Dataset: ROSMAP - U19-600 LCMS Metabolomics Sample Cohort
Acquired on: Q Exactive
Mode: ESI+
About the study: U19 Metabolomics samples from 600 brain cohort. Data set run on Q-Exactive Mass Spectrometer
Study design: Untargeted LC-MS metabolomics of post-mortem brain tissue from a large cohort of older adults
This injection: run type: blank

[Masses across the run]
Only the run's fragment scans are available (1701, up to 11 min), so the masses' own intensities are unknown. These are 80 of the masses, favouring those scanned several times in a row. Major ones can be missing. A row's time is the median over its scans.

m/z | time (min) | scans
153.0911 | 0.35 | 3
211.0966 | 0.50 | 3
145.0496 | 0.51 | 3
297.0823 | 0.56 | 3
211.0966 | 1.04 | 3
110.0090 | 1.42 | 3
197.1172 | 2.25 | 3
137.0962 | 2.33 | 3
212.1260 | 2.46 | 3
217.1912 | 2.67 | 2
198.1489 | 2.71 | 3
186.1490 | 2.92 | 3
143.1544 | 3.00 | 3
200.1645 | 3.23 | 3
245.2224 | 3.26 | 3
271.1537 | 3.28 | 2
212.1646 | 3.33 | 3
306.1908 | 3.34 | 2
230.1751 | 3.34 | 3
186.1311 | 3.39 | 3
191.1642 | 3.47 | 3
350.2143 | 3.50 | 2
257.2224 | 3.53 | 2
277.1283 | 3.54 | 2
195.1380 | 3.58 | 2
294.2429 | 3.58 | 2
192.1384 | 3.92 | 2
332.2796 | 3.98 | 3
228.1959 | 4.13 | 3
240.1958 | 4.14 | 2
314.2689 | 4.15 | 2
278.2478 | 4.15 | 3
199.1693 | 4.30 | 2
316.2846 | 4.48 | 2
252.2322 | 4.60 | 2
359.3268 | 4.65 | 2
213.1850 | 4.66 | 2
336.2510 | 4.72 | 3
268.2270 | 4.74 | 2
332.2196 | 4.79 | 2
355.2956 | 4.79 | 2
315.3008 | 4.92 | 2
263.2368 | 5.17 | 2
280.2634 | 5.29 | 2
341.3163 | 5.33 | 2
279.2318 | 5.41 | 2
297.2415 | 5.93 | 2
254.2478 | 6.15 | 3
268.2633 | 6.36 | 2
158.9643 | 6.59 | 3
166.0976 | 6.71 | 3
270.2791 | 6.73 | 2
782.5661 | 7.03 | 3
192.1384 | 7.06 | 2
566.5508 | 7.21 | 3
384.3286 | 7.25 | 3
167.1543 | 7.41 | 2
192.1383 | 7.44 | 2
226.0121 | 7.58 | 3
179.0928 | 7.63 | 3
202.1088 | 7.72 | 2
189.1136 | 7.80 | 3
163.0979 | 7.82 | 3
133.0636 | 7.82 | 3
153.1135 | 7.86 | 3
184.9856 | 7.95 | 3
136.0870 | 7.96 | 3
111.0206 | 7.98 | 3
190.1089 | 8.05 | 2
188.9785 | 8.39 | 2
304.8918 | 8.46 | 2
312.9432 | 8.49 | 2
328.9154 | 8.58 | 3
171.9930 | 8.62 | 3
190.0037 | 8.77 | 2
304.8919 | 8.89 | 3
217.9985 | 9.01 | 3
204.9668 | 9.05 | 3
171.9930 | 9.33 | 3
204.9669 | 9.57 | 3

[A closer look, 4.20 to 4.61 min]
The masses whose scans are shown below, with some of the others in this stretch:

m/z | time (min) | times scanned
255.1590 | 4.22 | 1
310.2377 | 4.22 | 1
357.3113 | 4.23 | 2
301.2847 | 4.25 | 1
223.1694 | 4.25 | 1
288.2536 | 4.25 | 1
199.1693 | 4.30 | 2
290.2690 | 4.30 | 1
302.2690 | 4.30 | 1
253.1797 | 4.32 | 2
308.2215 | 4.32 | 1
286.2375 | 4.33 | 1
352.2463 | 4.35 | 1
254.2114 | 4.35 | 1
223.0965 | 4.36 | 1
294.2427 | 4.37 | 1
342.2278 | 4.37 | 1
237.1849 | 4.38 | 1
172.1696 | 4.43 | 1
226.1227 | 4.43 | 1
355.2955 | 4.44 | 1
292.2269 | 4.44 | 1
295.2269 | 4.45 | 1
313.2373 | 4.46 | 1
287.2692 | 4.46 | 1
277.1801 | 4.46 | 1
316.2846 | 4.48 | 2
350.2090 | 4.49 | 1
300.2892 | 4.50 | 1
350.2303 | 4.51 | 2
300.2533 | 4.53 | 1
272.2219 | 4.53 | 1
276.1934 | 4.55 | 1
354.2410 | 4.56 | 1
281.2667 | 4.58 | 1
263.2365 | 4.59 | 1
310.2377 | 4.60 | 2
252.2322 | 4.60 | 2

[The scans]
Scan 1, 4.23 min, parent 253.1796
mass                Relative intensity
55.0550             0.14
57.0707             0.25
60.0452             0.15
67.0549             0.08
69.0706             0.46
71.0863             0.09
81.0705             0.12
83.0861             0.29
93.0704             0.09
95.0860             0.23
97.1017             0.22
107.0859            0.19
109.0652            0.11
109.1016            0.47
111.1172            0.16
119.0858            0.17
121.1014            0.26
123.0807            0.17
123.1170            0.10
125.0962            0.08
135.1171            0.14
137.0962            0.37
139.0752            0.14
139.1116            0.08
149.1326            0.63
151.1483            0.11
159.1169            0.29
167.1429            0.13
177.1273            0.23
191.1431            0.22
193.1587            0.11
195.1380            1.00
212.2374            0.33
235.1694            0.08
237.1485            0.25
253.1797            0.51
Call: Ion formula C15H25O3+; adduct and structure open. Confidence 1.00.
Peaks: 253.1797 = C15H25O3+ precursor; 237.1485 = C14H21O3+ loss of CH4; 235.1694 = C15H23O2+ loss of H2O; 195.1380 = C12H19O2+ loss of C3H6O; 193.1587 = C13H21O+ loss of C2H4O2; 191.1431 = C13H19O+ loss of C2H6O2; 177.1273 = C12H17O+ loss of C3H8O2; 167.1429 = C11H19O+ loss of C4H6O2; 159.1169 = C12H15+; 151.1483 = C11H19+; 149.1326 = C11H17+; 139.1116 = C9H15O+; 139.0752 = C8H11O2+; 137.0962 = C9H13O+; 135.1171 = C10H15+; 125.0962 = C8H13O+; 123.1170 = C9H15+; 123.0807 = C8H11O+; 121.1014 = C9H13+; 119.0858 = C9H11+; 111.1172 = C8H15+; 109.1016 = C8H13+; 109.0652 = C7H9O+; 107.0859 = C8H11+; 97.1017 = C7H13+; 95.0860 = C7H11+; 93.0704 = C7H9+; 83.0861 = C6H11+; 81.0705 = C6H9+; 71.0863 = C5H11+; 69.0706 = C5H9+; 67.0549 = C5H7+; 57.0707 = C4H9+; 55.0550 = C4H7+

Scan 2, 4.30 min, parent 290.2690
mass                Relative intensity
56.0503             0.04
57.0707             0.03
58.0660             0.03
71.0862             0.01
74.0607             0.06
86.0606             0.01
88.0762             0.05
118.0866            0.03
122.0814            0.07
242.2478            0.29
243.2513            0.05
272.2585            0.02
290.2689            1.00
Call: Ion C16H36NO3+, likely [M+H]+ of C16H35NO3; structure open. Confidence 0.90.
Peaks: 290.2689 = C16H36NO3+ precursor; 272.2585 = C16H34NO2+ loss of H2O; 242.2478 = C15H32NO+ loss of CH4O2; 122.0814 = C4H12NO3+; 118.0866 = C5H12NO2+; 88.0762 = C4H10NO+; 86.0606 = C4H8NO+; 74.0607 = C3H8NO+; 71.0862 = C5H11+; 58.0660 = C3H8N+; 57.0707 = C4H9+; 56.0503 = C3H6N+
Chance of each structure for C16H35NO3 [M+H]+: N,N-bis(2-hydroxyethyl)dodecan-1-amine oxide, CCCCCCCCCCCC[N+]([O-])(CCO)CCO (49%); something else (51%)

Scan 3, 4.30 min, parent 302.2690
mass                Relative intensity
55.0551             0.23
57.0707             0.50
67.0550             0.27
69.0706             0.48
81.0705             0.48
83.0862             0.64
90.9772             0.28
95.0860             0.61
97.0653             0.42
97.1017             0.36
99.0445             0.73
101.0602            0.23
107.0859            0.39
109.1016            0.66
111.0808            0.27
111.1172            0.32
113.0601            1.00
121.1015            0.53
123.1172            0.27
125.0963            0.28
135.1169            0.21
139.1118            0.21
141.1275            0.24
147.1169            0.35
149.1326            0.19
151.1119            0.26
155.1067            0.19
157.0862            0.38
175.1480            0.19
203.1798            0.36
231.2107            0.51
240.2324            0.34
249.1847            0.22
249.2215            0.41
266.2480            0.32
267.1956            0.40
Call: Best ion formula, uncertain: C17H36NO3+. Confidence 0.59.
Peaks: 266.2480 = C17H32NO+ loss of 2 H2O; 249.2215 = C17H29O+ loss of 2 H2O + NH3; 240.2324 = C15H30NO+ loss of C2H6O2; 231.2107 = C17H27+; 203.1798 = C15H23+; 157.0862 = C8H13O3+; 155.1067 = C9H15O2+; 151.1119 = C10H15O+; 149.1326 = C11H17+; 147.1169 = C11H15+; 141.1275 = C9H17O+; 139.1118 = C9H15O+; 135.1169 = C10H15+; 125.0963 = C8H13O+; 123.1172 = C9H15+; 121.1015 = C9H13+; 113.0601 = C6H9O2+; 111.1172 = C8H15+; 111.0808 = C7H11O+; 109.1016 = C8H13+; 107.0859 = C8H11+; 101.0602 = C5H9O2+; 99.0445 = C5H7O2+; 97.1017 = C7H13+; 97.0653 = C6H9O+; 95.0860 = C7H11+; 83.0862 = C6H11+; 81.0705 = C6H9+; 69.0706 = C5H9+; 67.0550 = C5H7+; 57.0707 = C4H9+; 55.0551 = C4H7+

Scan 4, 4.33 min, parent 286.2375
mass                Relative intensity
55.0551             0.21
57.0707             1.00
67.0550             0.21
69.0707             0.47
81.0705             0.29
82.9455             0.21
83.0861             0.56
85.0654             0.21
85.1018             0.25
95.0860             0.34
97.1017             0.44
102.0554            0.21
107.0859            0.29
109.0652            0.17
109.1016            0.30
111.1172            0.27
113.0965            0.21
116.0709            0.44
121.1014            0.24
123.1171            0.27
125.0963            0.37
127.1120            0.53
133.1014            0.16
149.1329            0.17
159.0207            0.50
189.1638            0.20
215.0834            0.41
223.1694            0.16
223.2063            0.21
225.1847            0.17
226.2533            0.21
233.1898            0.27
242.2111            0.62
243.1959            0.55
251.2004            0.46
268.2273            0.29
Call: Ion formula C16H32NO3+; adduct and structure open. Confidence 0.98.
Peaks: 268.2273 = C16H30NO2+ loss of H2O; 251.2004 = C16H27O2+ loss of H2O + NH3; 243.1959 = C14H27O3+ loss of C2H5N; 233.1898 = C16H25O+ loss of 2 H2O + NH3; 225.1847 = C14H25O2+ loss of C2H7NO; 223.2063 = C15H27O+ loss of CH5NO2; 223.1694 = C14H23O2+; 189.1638 = C14H21+; 149.1329 = C11H17+; 133.1014 = C10H13+; 127.1120 = C8H15O+; 125.0963 = C8H13O+; 123.1171 = C9H15+; 121.1014 = C9H13+; 116.0709 = C5H10NO2+; 113.0965 = C7H13O+; 111.1172 = C8H15+; 109.1016 = C8H13+; 109.0652 = C7H9O+; 107.0859 = C8H11+; 102.0554 = C4H8NO2+; 97.1017 = C7H13+; 95.0860 = C7H11+; 85.1018 = C6H13+; 85.0654 = C5H9O+; 83.0861 = C6H11+; 81.0705 = C6H9+; 69.0707 = C5H9+; 67.0550 = C5H7+; 57.0707 = C4H9+; 55.0551 = C4H7+

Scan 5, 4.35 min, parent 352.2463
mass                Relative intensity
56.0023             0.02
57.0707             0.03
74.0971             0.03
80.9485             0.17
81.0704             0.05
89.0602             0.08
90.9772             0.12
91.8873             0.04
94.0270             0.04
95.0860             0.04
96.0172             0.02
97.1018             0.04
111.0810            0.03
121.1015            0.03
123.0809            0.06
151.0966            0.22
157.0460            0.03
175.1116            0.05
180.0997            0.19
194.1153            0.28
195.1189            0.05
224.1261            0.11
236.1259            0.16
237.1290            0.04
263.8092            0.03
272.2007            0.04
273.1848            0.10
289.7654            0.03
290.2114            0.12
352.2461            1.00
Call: Ion formula C18H35NNaO4+; adduct and structure open. This ion alone may not settle the call. Confidence 0.94.
Peaks: 352.2461 = C18H35NNaO4+ precursor; 236.1259 = C11H19NNaO3+; 224.1261 = C10H19NNaO3+; 194.1153 = C9H17NNaO2+; 180.0997 = C8H15NNaO2+; 175.1116 = C12H15O+; 151.0966 = C6H15O4+; 123.0809 = C8H11O+; 121.1015 = C9H13+; 111.0810 = C7H11O+; 97.1018 = C7H13+; 95.0860 = C7H11+; 94.0270 = C3H5NNaO+; 81.0704 = C6H9+; 74.0971 = C4H12N+; 57.0707 = C4H9+

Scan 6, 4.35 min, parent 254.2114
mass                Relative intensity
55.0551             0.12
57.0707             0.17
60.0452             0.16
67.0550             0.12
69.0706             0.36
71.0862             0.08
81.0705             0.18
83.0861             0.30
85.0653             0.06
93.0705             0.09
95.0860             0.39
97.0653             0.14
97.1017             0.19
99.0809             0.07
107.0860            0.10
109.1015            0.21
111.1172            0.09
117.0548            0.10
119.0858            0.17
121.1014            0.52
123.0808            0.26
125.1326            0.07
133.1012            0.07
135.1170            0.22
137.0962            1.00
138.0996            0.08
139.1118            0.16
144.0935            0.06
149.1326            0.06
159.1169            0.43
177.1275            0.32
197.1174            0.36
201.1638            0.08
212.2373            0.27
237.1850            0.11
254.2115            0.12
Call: Ion C15H28NO2+, likely [M+NH4]+ of C15H24O2; structure open. Confidence 0.80.
Peaks: 254.2115 = C15H28NO2+ precursor; 237.1850 = C15H25O2+ loss of NH3; 201.1638 = C15H21+ loss of 2 H2O + NH3; 177.1275 = C12H17O+; 159.1169 = C12H15+; 149.1326 = C11H17+; 139.1118 = C9H15O+; 137.0962 = C9H13O+; 135.1170 = C10H15+; 133.1012 = C10H13+; 125.1326 = C9H17+; 123.0808 = C8H11O+; 121.1014 = C9H13+; 119.0858 = C9H11+; 111.1172 = C8H15+; 109.1015 = C8H13+; 107.0860 = C8H11+; 99.0809 = C6H11O+; 97.1017 = C7H13+; 97.0653 = C6H9O+; 95.0860 = C7H11+; 93.0705 = C7H9+; 85.0653 = C5H9O+; 83.0861 = C6H11+; 81.0705 = C6H9+; 71.0862 = C5H11+; 69.0706 = C5H9+; 67.0550 = C5H7+; 57.0707 = C4H9+; 55.0551 = C4H7+

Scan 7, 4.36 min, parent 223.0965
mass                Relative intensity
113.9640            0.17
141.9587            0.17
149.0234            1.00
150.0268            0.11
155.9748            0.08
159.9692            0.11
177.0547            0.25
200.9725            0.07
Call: C12H14O4, seen as [M+H]+; assigned to Diethyl phthalate, CCOC(=O)c1ccccc1C(=O)OCC. Confidence 0.95.
Peaks: 177.0547 = C10H9O3+ loss of C2H6O; 149.0234 = C8H5O3+ loss of C4H10O
Chance of each structure for C12H14O4 [M+H]+: Diethyl phthalate, CCOC(=O)c1ccccc1C(=O)OCC (95%); something else (5%)

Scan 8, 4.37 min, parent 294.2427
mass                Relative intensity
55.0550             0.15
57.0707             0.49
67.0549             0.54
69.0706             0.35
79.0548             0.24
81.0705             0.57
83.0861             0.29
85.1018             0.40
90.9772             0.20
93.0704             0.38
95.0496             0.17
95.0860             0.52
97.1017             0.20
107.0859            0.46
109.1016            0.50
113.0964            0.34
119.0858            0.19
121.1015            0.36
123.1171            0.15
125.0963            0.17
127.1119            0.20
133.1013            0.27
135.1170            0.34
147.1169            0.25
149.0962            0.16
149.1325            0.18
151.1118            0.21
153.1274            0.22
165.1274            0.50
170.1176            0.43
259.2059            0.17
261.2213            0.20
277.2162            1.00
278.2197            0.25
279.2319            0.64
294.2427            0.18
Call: Ion formula C18H32NO2+; adduct and structure open. Confidence 1.00.
Peaks: 294.2427 = C18H32NO2+ precursor; 277.2162 = C18H29O2+ loss of NH3; 259.2059 = C18H27O+ loss of H2O + NH3; 170.1176 = C9H16NO2+; 165.1274 = C11H17O+; 153.1274 = C10H17O+; 151.1118 = C10H15O+; 149.1325 = C11H17+; 149.0962 = C10H13O+; 147.1169 = C11H15+; 135.1170 = C10H15+; 133.1013 = C10H13+; 127.1119 = C8H15O+; 125.0963 = C8H13O+; 123.1171 = C9H15+; 121.1015 = C9H13+; 119.0858 = C9H11+; 113.0964 = C7H13O+; 109.1016 = C8H13+; 107.0859 = C8H11+; 97.1017 = C7H13+; 95.0860 = C7H11+; 95.0496 = C6H7O+; 93.0704 = C7H9+; 85.1018 = C6H13+; 83.0861 = C6H11+; 81.0705 = C6H9+; 79.0548 = C6H7+; 69.0706 = C5H9+; 67.0549 = C5H7+; 57.0707 = C4H9+; 55.0550 = C4H7+

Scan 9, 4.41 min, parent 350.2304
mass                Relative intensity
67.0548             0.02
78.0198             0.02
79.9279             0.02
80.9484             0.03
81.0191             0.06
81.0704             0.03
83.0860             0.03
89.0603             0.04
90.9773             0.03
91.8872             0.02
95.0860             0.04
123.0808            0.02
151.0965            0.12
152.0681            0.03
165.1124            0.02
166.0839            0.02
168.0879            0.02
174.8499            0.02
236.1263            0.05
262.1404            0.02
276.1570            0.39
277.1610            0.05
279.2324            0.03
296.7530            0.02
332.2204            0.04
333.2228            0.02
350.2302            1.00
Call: Ion C18H33NNaO4+, likely [M+Na]+ of C18H33NO4; structure open. Confidence 0.92.
Peaks: 350.2302 = C18H33NNaO4+ precursor; 332.2204 = C18H31NNaO3+ loss of H2O; 279.2324 = C18H31O2+ loss of H2NNaO2; 276.1570 = C14H23NNaO3+ loss of C4H10O; 236.1263 = C11H19NNaO3+; 166.0839 = C7H13NNaO2+; 165.1124 = C7H17O4+; 152.0681 = C6H11NNaO2+; 151.0965 = C6H15O4+; 123.0808 = C8H11O+; 95.0860 = C7H11+; 83.0860 = C6H11+; 81.0704 = C6H9+; 67.0548 = C5H7+
Chance of each structure for C18H33NO4 [M+Na]+: 10-nitrooleic acid, CCCCCCCCC(=CCCCCCCCC(=O)O)[N+](=O)[O-] (8%); 9-nitrooctadecenoic acid, CCCCCCCCC=C(CCCCCCCC(=O)O)[N+](=O)[O-] (7%); something else (85%)

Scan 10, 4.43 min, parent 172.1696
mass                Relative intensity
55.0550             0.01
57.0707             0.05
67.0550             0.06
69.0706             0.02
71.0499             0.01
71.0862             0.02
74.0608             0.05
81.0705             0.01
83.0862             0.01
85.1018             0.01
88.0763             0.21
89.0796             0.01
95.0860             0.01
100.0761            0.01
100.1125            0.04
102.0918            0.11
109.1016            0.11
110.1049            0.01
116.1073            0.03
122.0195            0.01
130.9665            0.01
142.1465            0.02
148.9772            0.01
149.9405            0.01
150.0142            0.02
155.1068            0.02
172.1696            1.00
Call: Ion C10H22NO+, likely [M+H]+ of C10H21NO; structure open. Confidence 0.96.
Peaks: 172.1696 = C10H22NO+ precursor; 116.1073 = C6H14NO+ loss of C4H8; 109.1016 = C8H13+; 102.0918 = C5H12NO+ loss of C5H10; 100.1125 = C6H14N+ loss of C4H8O; 100.0761 = C5H10NO+ loss of C5H12; 95.0860 = C7H11+; 88.0763 = C4H10NO+ loss of C6H12; 85.1018 = C6H13+ loss of C4H9NO; 83.0862 = C6H11+ loss of C4H11NO; 81.0705 = C6H9+; 74.0608 = C3H8NO+ loss of C7H14; 71.0862 = C5H11+; 71.0499 = C4H7O+; 69.0706 = C5H9+; 67.0550 = C5H7+; 57.0707 = C4H9+; 55.0550 = C4H7+
Chance of each structure for C10H21NO [M+H]+: Decanamide, CCCCCCCCCC(N)=O (44%); something else (56%)

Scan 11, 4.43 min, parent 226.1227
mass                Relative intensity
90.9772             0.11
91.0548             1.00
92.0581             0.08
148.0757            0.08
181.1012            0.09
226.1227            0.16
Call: Ion formula C15H16NO+; adduct and structure open. Confidence 1.00.
Peaks: 226.1227 = C15H16NO+ precursor; 181.1012 = C14H13+ loss of CH3NO; 148.0757 = C9H10NO+ loss of C6H6; 91.0548 = C7H7+

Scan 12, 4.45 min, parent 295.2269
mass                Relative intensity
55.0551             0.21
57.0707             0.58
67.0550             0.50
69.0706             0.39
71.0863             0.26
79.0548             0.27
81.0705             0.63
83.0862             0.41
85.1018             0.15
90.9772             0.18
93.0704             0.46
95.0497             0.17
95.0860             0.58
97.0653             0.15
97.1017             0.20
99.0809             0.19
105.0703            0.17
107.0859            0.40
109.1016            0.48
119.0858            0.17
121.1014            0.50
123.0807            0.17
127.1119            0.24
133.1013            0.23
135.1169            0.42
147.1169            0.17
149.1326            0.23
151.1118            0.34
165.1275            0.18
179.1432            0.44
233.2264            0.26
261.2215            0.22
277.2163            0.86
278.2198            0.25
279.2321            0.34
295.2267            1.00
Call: Ion formula C18H31O3+; adduct and structure open. Confidence 1.00.
Peaks: 295.2267 = C18H31O3+ precursor; 277.2163 = C18H29O2+ loss of H2O; 233.2264 = C17H29+ loss of CH2O3; 179.1432 = C12H19O+; 165.1275 = C11H17O+; 151.1118 = C10H15O+; 149.1326 = C11H17+; 147.1169 = C11H15+; 135.1169 = C10H15+; 133.1013 = C10H13+; 127.1119 = C8H15O+; 123.0807 = C8H11O+; 121.1014 = C9H13+; 119.0858 = C9H11+; 109.1016 = C8H13+; 107.0859 = C8H11+; 105.0703 = C8H9+; 99.0809 = C6H11O+; 97.1017 = C7H13+; 97.0653 = C6H9O+; 95.0860 = C7H11+; 95.0497 = C6H7O+; 93.0704 = C7H9+; 85.1018 = C6H13+; 83.0862 = C6H11+; 81.0705 = C6H9+; 79.0548 = C6H7+; 71.0863 = C5H11+; 69.0706 = C5H9+; 67.0550 = C5H7+; 57.0707 = C4H9+; 55.0551 = C4H7+

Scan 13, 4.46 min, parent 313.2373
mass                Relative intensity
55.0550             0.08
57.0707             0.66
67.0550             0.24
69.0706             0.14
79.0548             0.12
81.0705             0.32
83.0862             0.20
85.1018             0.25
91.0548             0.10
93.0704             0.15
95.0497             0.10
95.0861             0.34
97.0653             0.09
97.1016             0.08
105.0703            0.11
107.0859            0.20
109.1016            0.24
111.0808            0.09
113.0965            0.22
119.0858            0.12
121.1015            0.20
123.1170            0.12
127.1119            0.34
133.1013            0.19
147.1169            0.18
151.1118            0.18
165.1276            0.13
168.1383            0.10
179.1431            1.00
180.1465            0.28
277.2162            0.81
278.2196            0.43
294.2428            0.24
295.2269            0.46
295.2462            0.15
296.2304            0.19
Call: Ion formula C18H33O4+; adduct and structure open. Confidence 1.00.
Peaks: 295.2269 = C18H31O3+ loss of H2O; 277.2162 = C18H29O2+ loss of 2 H2O; 179.1431 = C12H19O+; 165.1276 = C11H17O+; 151.1118 = C10H15O+; 147.1169 = C11H15+; 133.1013 = C10H13+; 127.1119 = C8H15O+; 123.1170 = C9H15+; 121.1015 = C9H13+; 119.0858 = C9H11+; 113.0965 = C7H13O+; 111.0808 = C7H11O+; 109.1016 = C8H13+; 107.0859 = C8H11+; 105.0703 = C8H9+; 97.1016 = C7H13+; 97.0653 = C6H9O+; 95.0861 = C7H11+; 95.0497 = C6H7O+; 93.0704 = C7H9+; 91.0548 = C7H7+; 85.1018 = C6H13+; 83.0862 = C6H11+; 81.0705 = C6H9+; 79.0548 = C6H7+; 69.0706 = C5H9+; 67.0550 = C5H7+; 57.0707 = C4H9+; 55.0550 = C4H7+

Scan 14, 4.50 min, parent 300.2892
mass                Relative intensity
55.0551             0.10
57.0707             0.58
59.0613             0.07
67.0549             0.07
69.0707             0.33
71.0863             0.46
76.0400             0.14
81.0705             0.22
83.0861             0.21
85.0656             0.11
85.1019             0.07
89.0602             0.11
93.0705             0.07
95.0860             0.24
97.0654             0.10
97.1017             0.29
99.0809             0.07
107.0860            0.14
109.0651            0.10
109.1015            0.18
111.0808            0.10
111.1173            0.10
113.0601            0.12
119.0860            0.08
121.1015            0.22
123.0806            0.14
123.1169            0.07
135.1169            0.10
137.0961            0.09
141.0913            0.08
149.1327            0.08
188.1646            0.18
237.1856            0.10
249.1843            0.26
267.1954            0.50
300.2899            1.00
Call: Ion formula C18H38NO2+; adduct and structure open. Confidence 0.94.
Peaks: 300.2899 = C18H38NO2+ precursor; 188.1646 = C10H22NO2+; 149.1327 = C11H17+; 141.0913 = C8H13O2+; 137.0961 = C9H13O+; 135.1169 = C10H15+; 123.1169 = C9H15+; 123.0806 = C8H11O+; 121.1015 = C9H13+; 119.0860 = C9H11+; 113.0601 = C6H9O2+; 111.1173 = C8H15+; 111.0808 = C7H11O+; 109.1015 = C8H13+; 109.0651 = C7H9O+; 107.0860 = C8H11+; 99.0809 = C6H11O+; 97.1017 = C7H13+; 97.0654 = C6H9O+; 95.0860 = C7H11+; 93.0705 = C7H9+; 85.1019 = C6H13+; 85.0656 = C5H9O+; 83.0861 = C6H11+; 81.0705 = C6H9+; 76.0400 = C2H6NO2+; 71.0863 = C5H11+; 69.0707 = C5H9+; 67.0549 = C5H7+; 57.0707 = C4H9+; 55.0551 = C4H7+

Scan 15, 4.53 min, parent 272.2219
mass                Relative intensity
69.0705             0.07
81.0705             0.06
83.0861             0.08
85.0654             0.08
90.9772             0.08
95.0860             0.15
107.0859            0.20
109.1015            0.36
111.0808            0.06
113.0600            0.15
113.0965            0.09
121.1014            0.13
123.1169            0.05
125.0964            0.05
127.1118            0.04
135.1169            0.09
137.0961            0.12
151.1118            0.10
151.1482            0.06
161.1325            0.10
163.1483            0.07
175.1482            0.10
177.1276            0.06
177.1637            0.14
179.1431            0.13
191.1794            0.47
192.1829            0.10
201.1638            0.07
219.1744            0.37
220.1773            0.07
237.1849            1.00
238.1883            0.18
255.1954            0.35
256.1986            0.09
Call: Ion C15H30NO3+, likely [M+NH4]+ of C15H26O3; structure open. Confidence 0.99.
Peaks: 255.1954 = C15H27O3+ loss of NH3; 237.1849 = C15H25O2+ loss of H2O + NH3; 219.1744 = C15H23O+ loss of 2 H2O + NH3; 201.1638 = C15H21+; 191.1794 = C14H23+; 179.1431 = C12H19O+; 177.1637 = C13H21+; 177.1276 = C12H17O+; 175.1482 = C13H19+; 163.1483 = C12H19+; 161.1325 = C12H17+; 151.1482 = C11H19+; 137.0961 = C9H13O+; 135.1169 = C10H15+; 127.1118 = C8H15O+; 125.0964 = C8H13O+; 123.1169 = C9H15+; 121.1014 = C9H13+; 113.0965 = C7H13O+; 113.0600 = C6H9O2+; 111.0808 = C7H11O+; 109.1015 = C8H13+; 107.0859 = C8H11+; 95.0860 = C7H11+; 85.0654 = C5H9O+; 83.0861 = C6H11+; 81.0705 = C6H9+; 69.0705 = C5H9+

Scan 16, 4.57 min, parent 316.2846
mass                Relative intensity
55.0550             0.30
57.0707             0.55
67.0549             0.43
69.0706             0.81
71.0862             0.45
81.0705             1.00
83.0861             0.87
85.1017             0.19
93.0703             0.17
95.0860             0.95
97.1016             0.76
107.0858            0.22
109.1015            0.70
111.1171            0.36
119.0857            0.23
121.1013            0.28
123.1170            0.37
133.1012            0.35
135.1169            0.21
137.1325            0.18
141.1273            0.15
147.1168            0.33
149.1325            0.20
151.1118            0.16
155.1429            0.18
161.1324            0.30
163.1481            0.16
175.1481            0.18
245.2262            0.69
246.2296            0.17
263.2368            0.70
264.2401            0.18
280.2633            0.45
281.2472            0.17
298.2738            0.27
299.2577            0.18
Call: Ion formula C18H38NO3+; adduct and structure open. Confidence 1.00.
Peaks: 280.2633 = C18H34NO+ loss of 2 H2O; 263.2368 = C18H31O+ loss of 2 H2O + NH3; 245.2262 = C18H29+; 163.1481 = C12H19+; 161.1324 = C12H17+; 155.1429 = C10H19O+; 151.1118 = C10H15O+; 149.1325 = C11H17+; 147.1168 = C11H15+; 141.1273 = C9H17O+; 137.1325 = C10H17+; 135.1169 = C10H15+; 133.1012 = C10H13+; 123.1170 = C9H15+; 121.1013 = C9H13+; 119.0857 = C9H11+; 111.1171 = C8H15+; 109.1015 = C8H13+; 107.0858 = C8H11+; 97.1016 = C7H13+; 95.0860 = C7H11+; 93.0703 = C7H9+; 85.1017 = C6H13+; 83.0861 = C6H11+; 81.0705 = C6H9+; 71.0862 = C5H11+; 69.0706 = C5H9+; 67.0549 = C5H7+; 57.0707 = C4H9+; 55.0550 = C4H7+

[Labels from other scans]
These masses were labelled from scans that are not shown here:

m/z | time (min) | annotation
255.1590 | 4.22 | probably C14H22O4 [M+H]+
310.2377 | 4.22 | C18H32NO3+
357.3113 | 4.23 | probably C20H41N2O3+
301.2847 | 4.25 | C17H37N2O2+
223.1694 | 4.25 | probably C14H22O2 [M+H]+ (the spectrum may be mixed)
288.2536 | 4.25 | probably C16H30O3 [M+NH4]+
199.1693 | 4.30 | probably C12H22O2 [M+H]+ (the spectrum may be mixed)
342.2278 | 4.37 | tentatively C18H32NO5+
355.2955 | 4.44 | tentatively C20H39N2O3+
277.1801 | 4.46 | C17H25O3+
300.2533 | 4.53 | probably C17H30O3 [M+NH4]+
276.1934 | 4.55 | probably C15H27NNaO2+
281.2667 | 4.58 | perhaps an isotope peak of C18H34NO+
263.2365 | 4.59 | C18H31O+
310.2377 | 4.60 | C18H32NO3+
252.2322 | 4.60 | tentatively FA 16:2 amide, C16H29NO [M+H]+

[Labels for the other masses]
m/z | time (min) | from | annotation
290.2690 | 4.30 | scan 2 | probably C16H35NO3 [M+H]+
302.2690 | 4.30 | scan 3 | tentatively C17H36NO3+
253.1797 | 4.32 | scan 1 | C15H25O3+
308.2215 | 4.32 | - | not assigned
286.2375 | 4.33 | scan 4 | C16H32NO3+
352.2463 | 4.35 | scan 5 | probably C18H35NNaO4+
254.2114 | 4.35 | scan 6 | probably C15H24O2 [M+NH4]+
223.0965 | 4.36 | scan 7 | Diethyl phthalate, C12H14O4 [M+H]+, usually a lab contaminant
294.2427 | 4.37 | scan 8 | C18H32NO2+
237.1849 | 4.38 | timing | probably [M+H]+ of the molecule that gives 254.2114 (C15H24O2)
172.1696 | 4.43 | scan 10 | probably C10H21NO [M+H]+
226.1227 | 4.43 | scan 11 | C15H16NO+
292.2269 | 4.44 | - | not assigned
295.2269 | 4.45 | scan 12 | C18H31O3+
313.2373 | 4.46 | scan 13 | C18H33O4+
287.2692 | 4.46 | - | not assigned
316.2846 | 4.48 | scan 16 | C18H38NO3+
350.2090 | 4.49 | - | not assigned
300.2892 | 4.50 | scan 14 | C18H38NO2+
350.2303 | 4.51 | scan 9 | probably C18H33NO4 [M+Na]+
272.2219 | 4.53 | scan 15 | probably C15H26O3 [M+NH4]+
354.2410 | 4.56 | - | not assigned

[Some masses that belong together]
- At 4.35 min, 2 masses probably come from one molecule, C15H24O2: 254.2114 [M+NH4]+ and 237.1849 [M+H]+.